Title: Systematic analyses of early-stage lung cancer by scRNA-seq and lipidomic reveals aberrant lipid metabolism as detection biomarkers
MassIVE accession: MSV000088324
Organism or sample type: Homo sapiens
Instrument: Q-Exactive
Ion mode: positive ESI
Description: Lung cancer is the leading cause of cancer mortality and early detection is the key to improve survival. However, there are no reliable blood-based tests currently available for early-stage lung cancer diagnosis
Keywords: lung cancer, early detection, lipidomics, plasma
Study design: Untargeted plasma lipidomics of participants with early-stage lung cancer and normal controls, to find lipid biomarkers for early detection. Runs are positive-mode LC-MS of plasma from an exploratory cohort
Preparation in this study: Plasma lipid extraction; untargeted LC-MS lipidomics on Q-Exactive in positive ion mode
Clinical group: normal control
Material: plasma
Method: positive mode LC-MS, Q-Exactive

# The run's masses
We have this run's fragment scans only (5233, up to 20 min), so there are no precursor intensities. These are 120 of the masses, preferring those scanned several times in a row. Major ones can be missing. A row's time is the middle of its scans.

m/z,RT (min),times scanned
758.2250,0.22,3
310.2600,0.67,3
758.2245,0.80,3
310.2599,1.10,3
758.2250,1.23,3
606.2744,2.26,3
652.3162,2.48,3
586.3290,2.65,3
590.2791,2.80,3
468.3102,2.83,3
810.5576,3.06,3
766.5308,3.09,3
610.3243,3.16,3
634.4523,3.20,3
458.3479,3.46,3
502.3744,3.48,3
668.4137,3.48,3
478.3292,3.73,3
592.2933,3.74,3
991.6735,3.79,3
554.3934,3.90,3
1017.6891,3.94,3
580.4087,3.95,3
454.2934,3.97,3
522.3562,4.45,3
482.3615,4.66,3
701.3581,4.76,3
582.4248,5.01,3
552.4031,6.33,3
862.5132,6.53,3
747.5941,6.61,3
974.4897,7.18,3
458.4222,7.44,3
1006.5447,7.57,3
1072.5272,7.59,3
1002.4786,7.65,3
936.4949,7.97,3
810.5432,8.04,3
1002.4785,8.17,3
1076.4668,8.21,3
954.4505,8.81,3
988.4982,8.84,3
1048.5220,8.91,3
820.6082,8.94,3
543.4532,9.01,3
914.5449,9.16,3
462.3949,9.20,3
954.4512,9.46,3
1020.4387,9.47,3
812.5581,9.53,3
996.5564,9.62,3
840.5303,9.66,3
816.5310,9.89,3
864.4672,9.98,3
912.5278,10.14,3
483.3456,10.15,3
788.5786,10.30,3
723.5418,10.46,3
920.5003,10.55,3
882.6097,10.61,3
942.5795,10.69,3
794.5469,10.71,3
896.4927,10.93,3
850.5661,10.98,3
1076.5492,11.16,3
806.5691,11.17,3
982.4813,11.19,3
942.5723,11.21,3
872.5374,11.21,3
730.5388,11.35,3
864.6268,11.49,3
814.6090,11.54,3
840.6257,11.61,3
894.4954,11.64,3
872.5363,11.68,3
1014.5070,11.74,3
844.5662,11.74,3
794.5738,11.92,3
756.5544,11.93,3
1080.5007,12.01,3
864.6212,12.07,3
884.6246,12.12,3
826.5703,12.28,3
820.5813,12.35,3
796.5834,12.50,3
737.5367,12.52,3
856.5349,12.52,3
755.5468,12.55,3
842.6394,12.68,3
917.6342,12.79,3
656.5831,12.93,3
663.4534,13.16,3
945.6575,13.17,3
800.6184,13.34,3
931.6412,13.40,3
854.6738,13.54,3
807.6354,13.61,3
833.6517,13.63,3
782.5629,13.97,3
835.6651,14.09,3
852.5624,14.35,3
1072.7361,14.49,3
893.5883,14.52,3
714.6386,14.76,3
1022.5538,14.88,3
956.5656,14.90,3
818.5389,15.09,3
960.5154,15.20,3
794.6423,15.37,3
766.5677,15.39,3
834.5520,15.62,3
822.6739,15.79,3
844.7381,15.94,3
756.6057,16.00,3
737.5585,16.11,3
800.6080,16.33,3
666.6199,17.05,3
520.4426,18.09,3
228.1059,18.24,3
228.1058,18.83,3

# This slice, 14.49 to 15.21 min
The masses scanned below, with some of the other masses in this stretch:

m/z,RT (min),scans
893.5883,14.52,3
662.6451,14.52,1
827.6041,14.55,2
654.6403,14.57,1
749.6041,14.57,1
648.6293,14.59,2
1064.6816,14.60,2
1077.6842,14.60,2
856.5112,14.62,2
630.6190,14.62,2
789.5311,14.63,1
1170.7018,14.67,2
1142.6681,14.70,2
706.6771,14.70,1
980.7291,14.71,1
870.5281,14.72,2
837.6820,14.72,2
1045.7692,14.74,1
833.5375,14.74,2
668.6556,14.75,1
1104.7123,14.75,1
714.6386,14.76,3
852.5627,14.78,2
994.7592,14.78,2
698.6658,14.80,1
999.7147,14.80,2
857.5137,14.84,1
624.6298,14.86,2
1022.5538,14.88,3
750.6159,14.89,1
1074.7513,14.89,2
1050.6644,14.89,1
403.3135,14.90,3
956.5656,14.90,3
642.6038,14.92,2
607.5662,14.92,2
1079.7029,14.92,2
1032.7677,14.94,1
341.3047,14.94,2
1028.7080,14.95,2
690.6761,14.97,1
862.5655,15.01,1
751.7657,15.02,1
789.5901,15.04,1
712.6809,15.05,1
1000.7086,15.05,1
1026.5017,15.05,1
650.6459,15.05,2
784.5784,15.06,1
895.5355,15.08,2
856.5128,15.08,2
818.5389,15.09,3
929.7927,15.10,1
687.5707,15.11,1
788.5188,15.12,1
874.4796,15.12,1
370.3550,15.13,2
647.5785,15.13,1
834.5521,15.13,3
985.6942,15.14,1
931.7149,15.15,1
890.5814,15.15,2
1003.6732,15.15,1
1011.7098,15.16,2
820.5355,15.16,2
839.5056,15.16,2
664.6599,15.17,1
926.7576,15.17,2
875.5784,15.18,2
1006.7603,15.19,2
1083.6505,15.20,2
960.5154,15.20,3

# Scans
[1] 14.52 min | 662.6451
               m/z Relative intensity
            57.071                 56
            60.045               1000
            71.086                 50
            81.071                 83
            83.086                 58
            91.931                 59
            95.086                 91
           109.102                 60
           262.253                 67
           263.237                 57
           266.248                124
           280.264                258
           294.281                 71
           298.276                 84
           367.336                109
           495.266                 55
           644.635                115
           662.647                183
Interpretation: Likely formula C43H83NO3 ([M+H]+, ion C43H84NO3+). Class: Sphingolipids.
Peaks:
m/z 57.071 C4H9+
m/z 60.045 C2H6NO+
m/z 71.086 C5H11+
m/z 81.071 C6H9+
m/z 83.086 C6H11+
m/z 95.086 C7H11+
m/z 109.102 C8H13+
m/z 262.253 C18H32N+
m/z 263.237 C18H31O+
m/z 266.248 C17H32NO+
m/z 280.264 C18H34NO+
m/z 294.281 C19H36NO+
m/z 298.276 C18H36NO2+
m/z 644.635 C43H82NO2+
m/z 662.647 precursor

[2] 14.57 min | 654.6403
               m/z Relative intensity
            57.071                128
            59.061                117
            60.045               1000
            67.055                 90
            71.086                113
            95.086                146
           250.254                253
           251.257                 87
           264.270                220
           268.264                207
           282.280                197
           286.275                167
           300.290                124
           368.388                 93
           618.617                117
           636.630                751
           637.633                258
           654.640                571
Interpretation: Likely formula C41H83NO4 ([M+H]+, ion C41H84NO4+).
Peaks:
m/z 57.071 C4H9+
m/z 60.045 C2H6NO+
m/z 67.055 C5H7+
m/z 71.086 C5H11+
m/z 95.086 C7H11+
m/z 250.254 C17H32N+
m/z 264.270 C18H34N+
m/z 268.264 C17H34NO+
m/z 282.280 C18H36NO+
m/z 286.275 C17H36NO2+
m/z 300.290 C18H38NO2+
m/z 368.388 C24H50NO+
m/z 636.630 C41H82NO3+
m/z 654.640 precursor

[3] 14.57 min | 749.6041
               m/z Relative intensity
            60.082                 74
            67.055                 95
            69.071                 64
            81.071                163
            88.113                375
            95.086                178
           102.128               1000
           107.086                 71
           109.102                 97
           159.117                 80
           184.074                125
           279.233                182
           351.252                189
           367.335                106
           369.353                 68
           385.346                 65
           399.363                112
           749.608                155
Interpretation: Low-mass fragments fit 109.102 C8H13+, 107.086 C8H11+, 102.128 C6H16N+, 95.086 C7H11+, 88.113 C5H14N+, 81.071 C6H9+, 69.071 C5H9+, 67.055 C5H7+, 60.082 C3H10N+. No formula scored well. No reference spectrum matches.

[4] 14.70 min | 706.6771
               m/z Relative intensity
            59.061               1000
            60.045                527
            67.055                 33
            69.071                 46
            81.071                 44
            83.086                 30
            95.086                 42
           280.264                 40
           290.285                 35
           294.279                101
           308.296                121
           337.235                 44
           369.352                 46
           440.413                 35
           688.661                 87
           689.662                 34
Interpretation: Low-mass fragments fit 60.045 C2H6NO+, 59.061 C2H7N2+. No formula scored well. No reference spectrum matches.

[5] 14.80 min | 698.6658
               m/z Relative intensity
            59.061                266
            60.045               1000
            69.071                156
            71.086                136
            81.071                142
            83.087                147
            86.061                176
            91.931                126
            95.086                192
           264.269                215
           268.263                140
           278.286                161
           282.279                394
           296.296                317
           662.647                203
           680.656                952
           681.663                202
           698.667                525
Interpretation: Likely formula C43H87NO5 ([M+H]+, ion C43H88NO5+). Class: Sphingolipids.
Peaks:
m/z 60.045 C2H6NO+
m/z 69.071 C5H9+
m/z 71.086 C5H11+
m/z 81.071 C6H9+
m/z 83.087 C6H11+
m/z 86.061 C4H8NO+
m/z 95.086 C7H11+
m/z 264.269 C18H34N+
m/z 268.263 C17H34NO+
m/z 278.286 C19H36N+
m/z 282.279 C18H36NO+
m/z 296.296 C19H38NO+
m/z 662.647 C43H84NO3+
m/z 680.656 C43H86NO4+
m/z 698.667 precursor

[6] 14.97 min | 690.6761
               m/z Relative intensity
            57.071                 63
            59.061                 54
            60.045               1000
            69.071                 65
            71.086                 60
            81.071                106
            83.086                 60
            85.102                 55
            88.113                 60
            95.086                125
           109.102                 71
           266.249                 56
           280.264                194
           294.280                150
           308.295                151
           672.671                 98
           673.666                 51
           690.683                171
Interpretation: Probably Cer 45:2;O2, C45H87NO3, as [M+H]+.
Peaks:
m/z 57.071 C4H9+
m/z 60.045 C2H6NO+
m/z 69.071 C5H9+
m/z 71.086 C5H11+
m/z 81.071 C6H9+
m/z 83.086 C6H11+
m/z 85.102 C6H13+
m/z 88.113 C5H14N+
m/z 95.086 C7H11+
m/z 109.102 C8H13+
m/z 266.249 C17H32NO+
m/z 280.264 C18H34NO+
m/z 294.280 C19H36NO+
m/z 308.295 C20H38NO+
m/z 672.671 C45H86NO2+
m/z 690.683 precursor

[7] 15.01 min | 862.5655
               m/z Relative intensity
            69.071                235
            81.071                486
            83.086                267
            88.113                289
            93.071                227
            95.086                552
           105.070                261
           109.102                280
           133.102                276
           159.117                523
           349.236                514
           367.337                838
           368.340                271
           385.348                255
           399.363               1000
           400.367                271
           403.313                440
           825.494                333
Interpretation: Low-mass fragments fit 109.102 C8H13+, 105.070 C8H9+, 95.086 C7H11+, 93.071 C7H9+, 88.113 C5H14N+, 83.086 C6H11+, 81.071 C6H9+, 69.071 C5H9+. No formula scored well. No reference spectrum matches.

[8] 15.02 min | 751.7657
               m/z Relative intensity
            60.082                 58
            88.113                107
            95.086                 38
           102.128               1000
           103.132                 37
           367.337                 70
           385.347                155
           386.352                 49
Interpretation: Low-mass fragments fit 102.128 C6H16N+, 88.113 C5H14N+, 60.082 C3H10N+. Formula candidates: C48H99N2O3+ 0.18. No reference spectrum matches.

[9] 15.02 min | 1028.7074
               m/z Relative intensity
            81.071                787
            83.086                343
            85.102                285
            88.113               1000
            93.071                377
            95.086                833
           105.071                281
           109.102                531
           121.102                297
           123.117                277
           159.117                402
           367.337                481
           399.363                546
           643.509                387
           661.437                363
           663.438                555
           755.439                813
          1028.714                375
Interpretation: Low-mass fragments fit 123.117 C9H15+, 121.102 C9H13+, 109.102 C8H13+, 105.071 C8H9+, 95.086 C7H11+, 93.071 C7H9+, 88.113 C5H14N+, 85.102 C6H13+, 83.086 C6H11+, 81.071 C6H9+. No formula scored well. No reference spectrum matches.

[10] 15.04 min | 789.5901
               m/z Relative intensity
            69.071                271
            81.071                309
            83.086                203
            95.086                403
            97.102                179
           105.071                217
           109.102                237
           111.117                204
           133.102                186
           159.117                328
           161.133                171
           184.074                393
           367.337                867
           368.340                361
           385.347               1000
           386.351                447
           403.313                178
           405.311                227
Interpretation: Low-mass fragments fit 111.117 C8H15+, 109.102 C8H13+, 105.071 C8H9+, 97.102 C7H13+, 95.086 C7H11+, 83.086 C6H11+, 81.071 C6H9+, 69.071 C5H9+. No formula scored well. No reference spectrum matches.

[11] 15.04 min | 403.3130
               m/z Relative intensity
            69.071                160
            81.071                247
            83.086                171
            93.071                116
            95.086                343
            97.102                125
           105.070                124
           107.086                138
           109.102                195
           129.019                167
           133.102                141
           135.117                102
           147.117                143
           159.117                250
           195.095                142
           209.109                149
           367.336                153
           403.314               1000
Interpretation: Losses from the precursor: HCl to 367.336. Low-mass fragments fit 133.102 C10H13+, 109.102 C8H13+, 107.086 C8H11+, 105.070 C8H9+, 97.102 C7H13+, 95.086 C7H11+, 93.071 C7H9+, 83.086 C6H11+, 81.071 C6H9+, 69.071 C5H9+. Formula candidates: C28H39N2+ 0.10. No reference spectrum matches.

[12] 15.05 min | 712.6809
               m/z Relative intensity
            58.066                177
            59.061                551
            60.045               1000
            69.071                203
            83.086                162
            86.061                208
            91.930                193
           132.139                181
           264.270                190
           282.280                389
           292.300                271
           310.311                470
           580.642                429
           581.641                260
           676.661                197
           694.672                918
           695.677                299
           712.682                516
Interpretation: Ion formula probably C44H90NO5+.
Peaks:
m/z 69.071 C5H9+
m/z 83.086 C6H11+
m/z 264.270 C18H34N+
m/z 282.280 C18H36NO+
m/z 292.300 C20H38N+
m/z 310.311 C20H40NO+
m/z 580.642 C39H82NO+
m/z 676.661 C44H86NO3+
m/z 694.672 C44H88NO4+
m/z 712.682 precursor

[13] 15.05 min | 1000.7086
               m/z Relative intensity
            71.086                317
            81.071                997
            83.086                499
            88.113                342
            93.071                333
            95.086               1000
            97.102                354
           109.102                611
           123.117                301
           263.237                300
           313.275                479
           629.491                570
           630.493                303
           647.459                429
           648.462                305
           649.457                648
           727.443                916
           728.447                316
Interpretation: Low-mass fragments fit 109.102 C8H13+, 97.102 C7H13+, 95.086 C7H11+, 93.071 C7H9+, 88.113 C5H14N+, 83.086 C6H11+, 81.071 C6H9+, 71.086 C5H11+. No formula scored well. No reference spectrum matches.

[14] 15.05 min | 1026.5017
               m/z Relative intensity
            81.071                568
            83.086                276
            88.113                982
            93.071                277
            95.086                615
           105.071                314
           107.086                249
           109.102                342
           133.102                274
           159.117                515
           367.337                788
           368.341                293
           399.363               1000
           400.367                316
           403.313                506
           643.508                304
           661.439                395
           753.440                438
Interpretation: Low-mass fragments fit 109.102 C8H13+, 107.086 C8H11+, 105.071 C8H9+, 95.086 C7H11+, 93.071 C7H9+, 88.113 C5H14N+, 83.086 C6H11+, 81.071 C6H9+. No formula scored well. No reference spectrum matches.

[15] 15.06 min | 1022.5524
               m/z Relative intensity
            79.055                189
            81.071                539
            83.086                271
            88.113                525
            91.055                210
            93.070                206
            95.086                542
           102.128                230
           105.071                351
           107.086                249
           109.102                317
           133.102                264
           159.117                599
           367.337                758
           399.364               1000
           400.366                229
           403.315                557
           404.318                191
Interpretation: Low-mass fragments fit 109.102 C8H13+, 107.086 C8H11+, 105.071 C8H9+, 102.128 C6H16N+, 95.086 C7H11+, 93.070 C7H9+, 91.055 C7H7+, 88.113 C5H14N+, 83.086 C6H11+, 81.071 C6H9+, 79.055 C6H7+. Often a marker: 91.055 (benzyl or tropylium); isomers are possible. No formula scored well. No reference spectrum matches.

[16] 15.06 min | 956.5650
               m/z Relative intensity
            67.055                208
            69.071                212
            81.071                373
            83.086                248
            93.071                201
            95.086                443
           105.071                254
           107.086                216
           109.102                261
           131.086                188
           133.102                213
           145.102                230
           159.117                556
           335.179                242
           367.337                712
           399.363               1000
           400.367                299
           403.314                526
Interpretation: Low-mass fragments fit 109.102 C8H13+, 107.086 C8H11+, 105.071 C8H9+, 95.086 C7H11+, 93.071 C7H9+, 83.086 C6H11+, 81.071 C6H9+, 69.071 C5H9+, 67.055 C5H7+. No formula scored well. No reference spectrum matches.

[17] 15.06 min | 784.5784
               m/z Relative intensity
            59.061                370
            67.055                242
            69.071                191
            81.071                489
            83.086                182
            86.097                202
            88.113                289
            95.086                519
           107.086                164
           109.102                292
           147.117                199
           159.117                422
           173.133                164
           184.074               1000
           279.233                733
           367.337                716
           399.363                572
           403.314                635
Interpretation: Low-mass fragments fit 109.102 C8H13+, 107.086 C8H11+, 95.086 C7H11+, 88.113 C5H14N+, 86.097 C5H12N+, 83.086 C6H11+, 81.071 C6H9+, 69.071 C5H9+, 67.055 C5H7+, 59.061 C2H7N2+. No formula scored well. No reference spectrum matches.

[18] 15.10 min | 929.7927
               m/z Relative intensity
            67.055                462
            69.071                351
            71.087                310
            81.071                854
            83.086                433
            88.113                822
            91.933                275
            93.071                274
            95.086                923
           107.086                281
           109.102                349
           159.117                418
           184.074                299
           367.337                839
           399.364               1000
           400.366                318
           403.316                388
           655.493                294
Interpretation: Ion formula probably C57H105N2O7+. Another ion of the same compound would help confirm this.
Peaks:
m/z 67.055 C5H7+
m/z 69.071 C5H9+
m/z 71.087 C5H11+
m/z 81.071 C6H9+
m/z 83.086 C6H11+
m/z 88.113 C5H14N+
m/z 93.071 C7H9+
m/z 95.086 C7H11+
m/z 107.086 C8H11+
m/z 109.102 C8H13+
m/z 159.117 C12H15+

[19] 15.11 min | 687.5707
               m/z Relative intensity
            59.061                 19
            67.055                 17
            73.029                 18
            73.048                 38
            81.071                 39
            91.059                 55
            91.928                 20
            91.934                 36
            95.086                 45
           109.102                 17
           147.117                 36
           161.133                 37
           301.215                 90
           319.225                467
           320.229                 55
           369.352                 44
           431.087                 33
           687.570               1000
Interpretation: Probably CE 18:2;O, C45H76O3, as [M+Na]+.
Peaks:
m/z 81.071 C6H9+
m/z 95.086 C7H11+
m/z 147.117 C11H15+
m/z 161.133 C12H17+
m/z 301.215 C18H30NaO2+
m/z 319.225 C18H32NaO3+
m/z 687.570 precursor

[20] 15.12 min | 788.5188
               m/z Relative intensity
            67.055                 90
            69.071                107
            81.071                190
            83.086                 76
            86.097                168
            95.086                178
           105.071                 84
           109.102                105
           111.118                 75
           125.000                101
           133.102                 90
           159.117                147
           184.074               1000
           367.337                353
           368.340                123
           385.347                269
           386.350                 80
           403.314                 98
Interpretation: Low-mass fragments fit 133.102 C10H13+, 111.118 C8H15+, 109.102 C8H13+, 105.071 C8H9+, 95.086 C7H11+, 86.097 C5H12N+, 83.086 C6H11+, 81.071 C6H9+, 69.071 C5H9+, 67.055 C5H7+. No formula scored well. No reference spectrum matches.

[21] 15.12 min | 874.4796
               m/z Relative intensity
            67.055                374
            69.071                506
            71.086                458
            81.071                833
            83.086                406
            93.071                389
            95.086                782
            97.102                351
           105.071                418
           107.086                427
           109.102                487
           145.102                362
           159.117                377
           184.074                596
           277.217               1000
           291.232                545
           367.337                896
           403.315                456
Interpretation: Low-mass fragments fit 109.102 C8H13+, 107.086 C8H11+, 105.071 C8H9+, 97.102 C7H13+, 95.086 C7H11+, 93.071 C7H9+, 83.086 C6H11+, 81.071 C6H9+, 71.086 C5H11+, 69.071 C5H9+, 67.055 C5H7+. No formula scored well. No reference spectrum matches.

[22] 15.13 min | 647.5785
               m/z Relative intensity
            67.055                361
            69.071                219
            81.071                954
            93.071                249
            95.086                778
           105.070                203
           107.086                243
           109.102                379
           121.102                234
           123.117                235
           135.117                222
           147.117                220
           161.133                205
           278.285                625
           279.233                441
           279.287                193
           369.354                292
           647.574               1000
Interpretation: Low-mass fragments fit 123.117 C9H15+, 121.102 C9H13+, 109.102 C8H13+, 107.086 C8H11+, 105.070 C8H9+, 95.086 C7H11+, 93.071 C7H9+, 81.071 C6H9+, 69.071 C5H9+, 67.055 C5H7+. No formula scored well. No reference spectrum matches.

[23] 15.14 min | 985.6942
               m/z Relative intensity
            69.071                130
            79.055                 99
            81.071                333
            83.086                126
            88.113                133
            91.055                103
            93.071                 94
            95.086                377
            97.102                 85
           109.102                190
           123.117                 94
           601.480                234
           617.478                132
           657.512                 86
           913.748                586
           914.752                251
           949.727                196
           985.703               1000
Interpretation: Losses from the precursor: HCl to 949.727. Low-mass fragments fit 123.117 C9H15+, 109.102 C8H13+, 97.102 C7H13+, 95.086 C7H11+, 93.071 C7H9+, 91.055 C7H7+, 88.113 C5H14N+, 83.086 C6H11+, 81.071 C6H9+, 79.055 C6H7+, 69.071 C5H9+. Often a marker: 91.055 (benzyl or tropylium); isomers are possible. No formula scored well. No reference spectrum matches.

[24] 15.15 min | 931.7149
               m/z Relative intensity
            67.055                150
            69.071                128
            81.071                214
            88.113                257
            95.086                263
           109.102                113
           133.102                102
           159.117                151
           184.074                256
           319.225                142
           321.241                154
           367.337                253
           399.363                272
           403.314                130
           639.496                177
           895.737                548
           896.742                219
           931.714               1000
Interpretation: Losses from the precursor: HCl to 895.737. Low-mass fragments fit 109.102 C8H13+, 95.086 C7H11+, 88.113 C5H14N+, 81.071 C6H9+, 69.071 C5H9+, 67.055 C5H7+. No formula scored well. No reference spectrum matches.

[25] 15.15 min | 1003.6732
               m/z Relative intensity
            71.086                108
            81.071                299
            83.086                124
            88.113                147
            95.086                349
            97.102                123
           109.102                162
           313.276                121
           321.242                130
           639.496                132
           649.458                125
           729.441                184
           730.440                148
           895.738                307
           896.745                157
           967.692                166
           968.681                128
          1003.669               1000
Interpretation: Low-mass fragments fit 109.102 C8H13+, 97.102 C7H13+, 95.086 C7H11+, 88.113 C5H14N+, 83.086 C6H11+, 81.071 C6H9+, 71.086 C5H11+. No formula scored well. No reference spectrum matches.

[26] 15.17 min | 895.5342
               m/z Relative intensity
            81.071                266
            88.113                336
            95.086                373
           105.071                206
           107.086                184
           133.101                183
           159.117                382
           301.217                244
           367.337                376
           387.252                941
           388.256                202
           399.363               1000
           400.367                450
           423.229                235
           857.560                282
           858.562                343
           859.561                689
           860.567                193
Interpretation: Losses from the precursor: HCl to 859.561. Low-mass fragments fit 107.086 C8H11+, 105.071 C8H9+, 95.086 C7H11+, 88.113 C5H14N+, 81.071 C6H9+. No formula scored well. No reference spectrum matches.

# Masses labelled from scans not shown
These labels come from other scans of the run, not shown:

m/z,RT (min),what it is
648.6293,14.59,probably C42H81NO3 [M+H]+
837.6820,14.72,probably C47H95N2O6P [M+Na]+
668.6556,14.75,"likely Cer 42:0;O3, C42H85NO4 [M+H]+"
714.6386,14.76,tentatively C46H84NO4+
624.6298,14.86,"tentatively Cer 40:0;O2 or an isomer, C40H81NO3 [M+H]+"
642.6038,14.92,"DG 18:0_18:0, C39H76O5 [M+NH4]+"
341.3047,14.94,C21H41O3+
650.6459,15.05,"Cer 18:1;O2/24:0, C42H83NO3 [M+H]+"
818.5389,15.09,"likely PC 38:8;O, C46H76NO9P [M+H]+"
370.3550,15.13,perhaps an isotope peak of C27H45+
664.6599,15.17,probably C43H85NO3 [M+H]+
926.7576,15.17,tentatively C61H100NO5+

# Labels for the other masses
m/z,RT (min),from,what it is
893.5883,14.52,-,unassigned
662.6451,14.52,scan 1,probably C43H83NO3 [M+H]+
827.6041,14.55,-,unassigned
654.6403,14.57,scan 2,probably C41H83NO4 [M+H]+
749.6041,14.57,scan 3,unassigned
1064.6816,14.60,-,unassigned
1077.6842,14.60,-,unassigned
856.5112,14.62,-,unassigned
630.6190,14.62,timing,probably [M+H-H2O]+ of the molecule that gives 648.6293 (C42H81NO3)
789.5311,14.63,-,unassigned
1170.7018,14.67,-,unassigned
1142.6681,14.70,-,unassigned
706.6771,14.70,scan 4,unassigned
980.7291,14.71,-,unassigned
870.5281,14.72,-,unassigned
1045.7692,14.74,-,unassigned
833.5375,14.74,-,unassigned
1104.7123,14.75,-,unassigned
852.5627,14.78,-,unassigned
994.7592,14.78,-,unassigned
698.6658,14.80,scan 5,probably C43H87NO5 [M+H]+
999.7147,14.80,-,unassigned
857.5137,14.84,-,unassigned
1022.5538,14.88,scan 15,unassigned
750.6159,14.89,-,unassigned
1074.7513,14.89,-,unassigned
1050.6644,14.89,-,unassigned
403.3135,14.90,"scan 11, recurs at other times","unassigned (perhaps background, or a peak's tail)"
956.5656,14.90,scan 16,unassigned
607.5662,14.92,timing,probably [M+H-H2O]+ of the molecule that gives 642.6038 (DG 18:0_18:0)
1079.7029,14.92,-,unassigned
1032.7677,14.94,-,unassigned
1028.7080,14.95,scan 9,unassigned
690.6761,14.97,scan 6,"likely Cer 45:2;O2, C45H87NO3 [M+H]+"
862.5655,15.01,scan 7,unassigned
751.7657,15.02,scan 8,unassigned
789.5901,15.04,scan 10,unassigned
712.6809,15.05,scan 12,tentatively C44H90NO5+
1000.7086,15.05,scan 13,unassigned
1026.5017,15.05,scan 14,unassigned
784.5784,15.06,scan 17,unassigned
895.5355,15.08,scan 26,unassigned
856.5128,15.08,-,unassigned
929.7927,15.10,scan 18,tentatively C57H105N2O7+
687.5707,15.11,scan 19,"likely CE 18:2;O, C45H76O3 [M+Na]+"
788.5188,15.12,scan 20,unassigned
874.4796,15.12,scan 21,unassigned
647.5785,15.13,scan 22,unassigned
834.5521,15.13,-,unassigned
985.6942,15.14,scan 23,unassigned
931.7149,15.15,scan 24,unassigned
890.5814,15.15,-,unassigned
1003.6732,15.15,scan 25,unassigned
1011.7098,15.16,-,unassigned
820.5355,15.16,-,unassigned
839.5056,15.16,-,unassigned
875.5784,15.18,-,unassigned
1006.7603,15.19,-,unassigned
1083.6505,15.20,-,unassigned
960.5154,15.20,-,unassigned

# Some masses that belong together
- At 14.59 min, 2 masses probably come from one molecule, C42H81NO3: 648.6293 [M+H]+ and 630.6190 [M+H-H2O]+.
- At 14.92 min, 2 masses probably come from one molecule, DG 18:0_18:0 (C39H76O5): 642.6038 [M+NH4]+ and 607.5662 [M+H-H2O]+.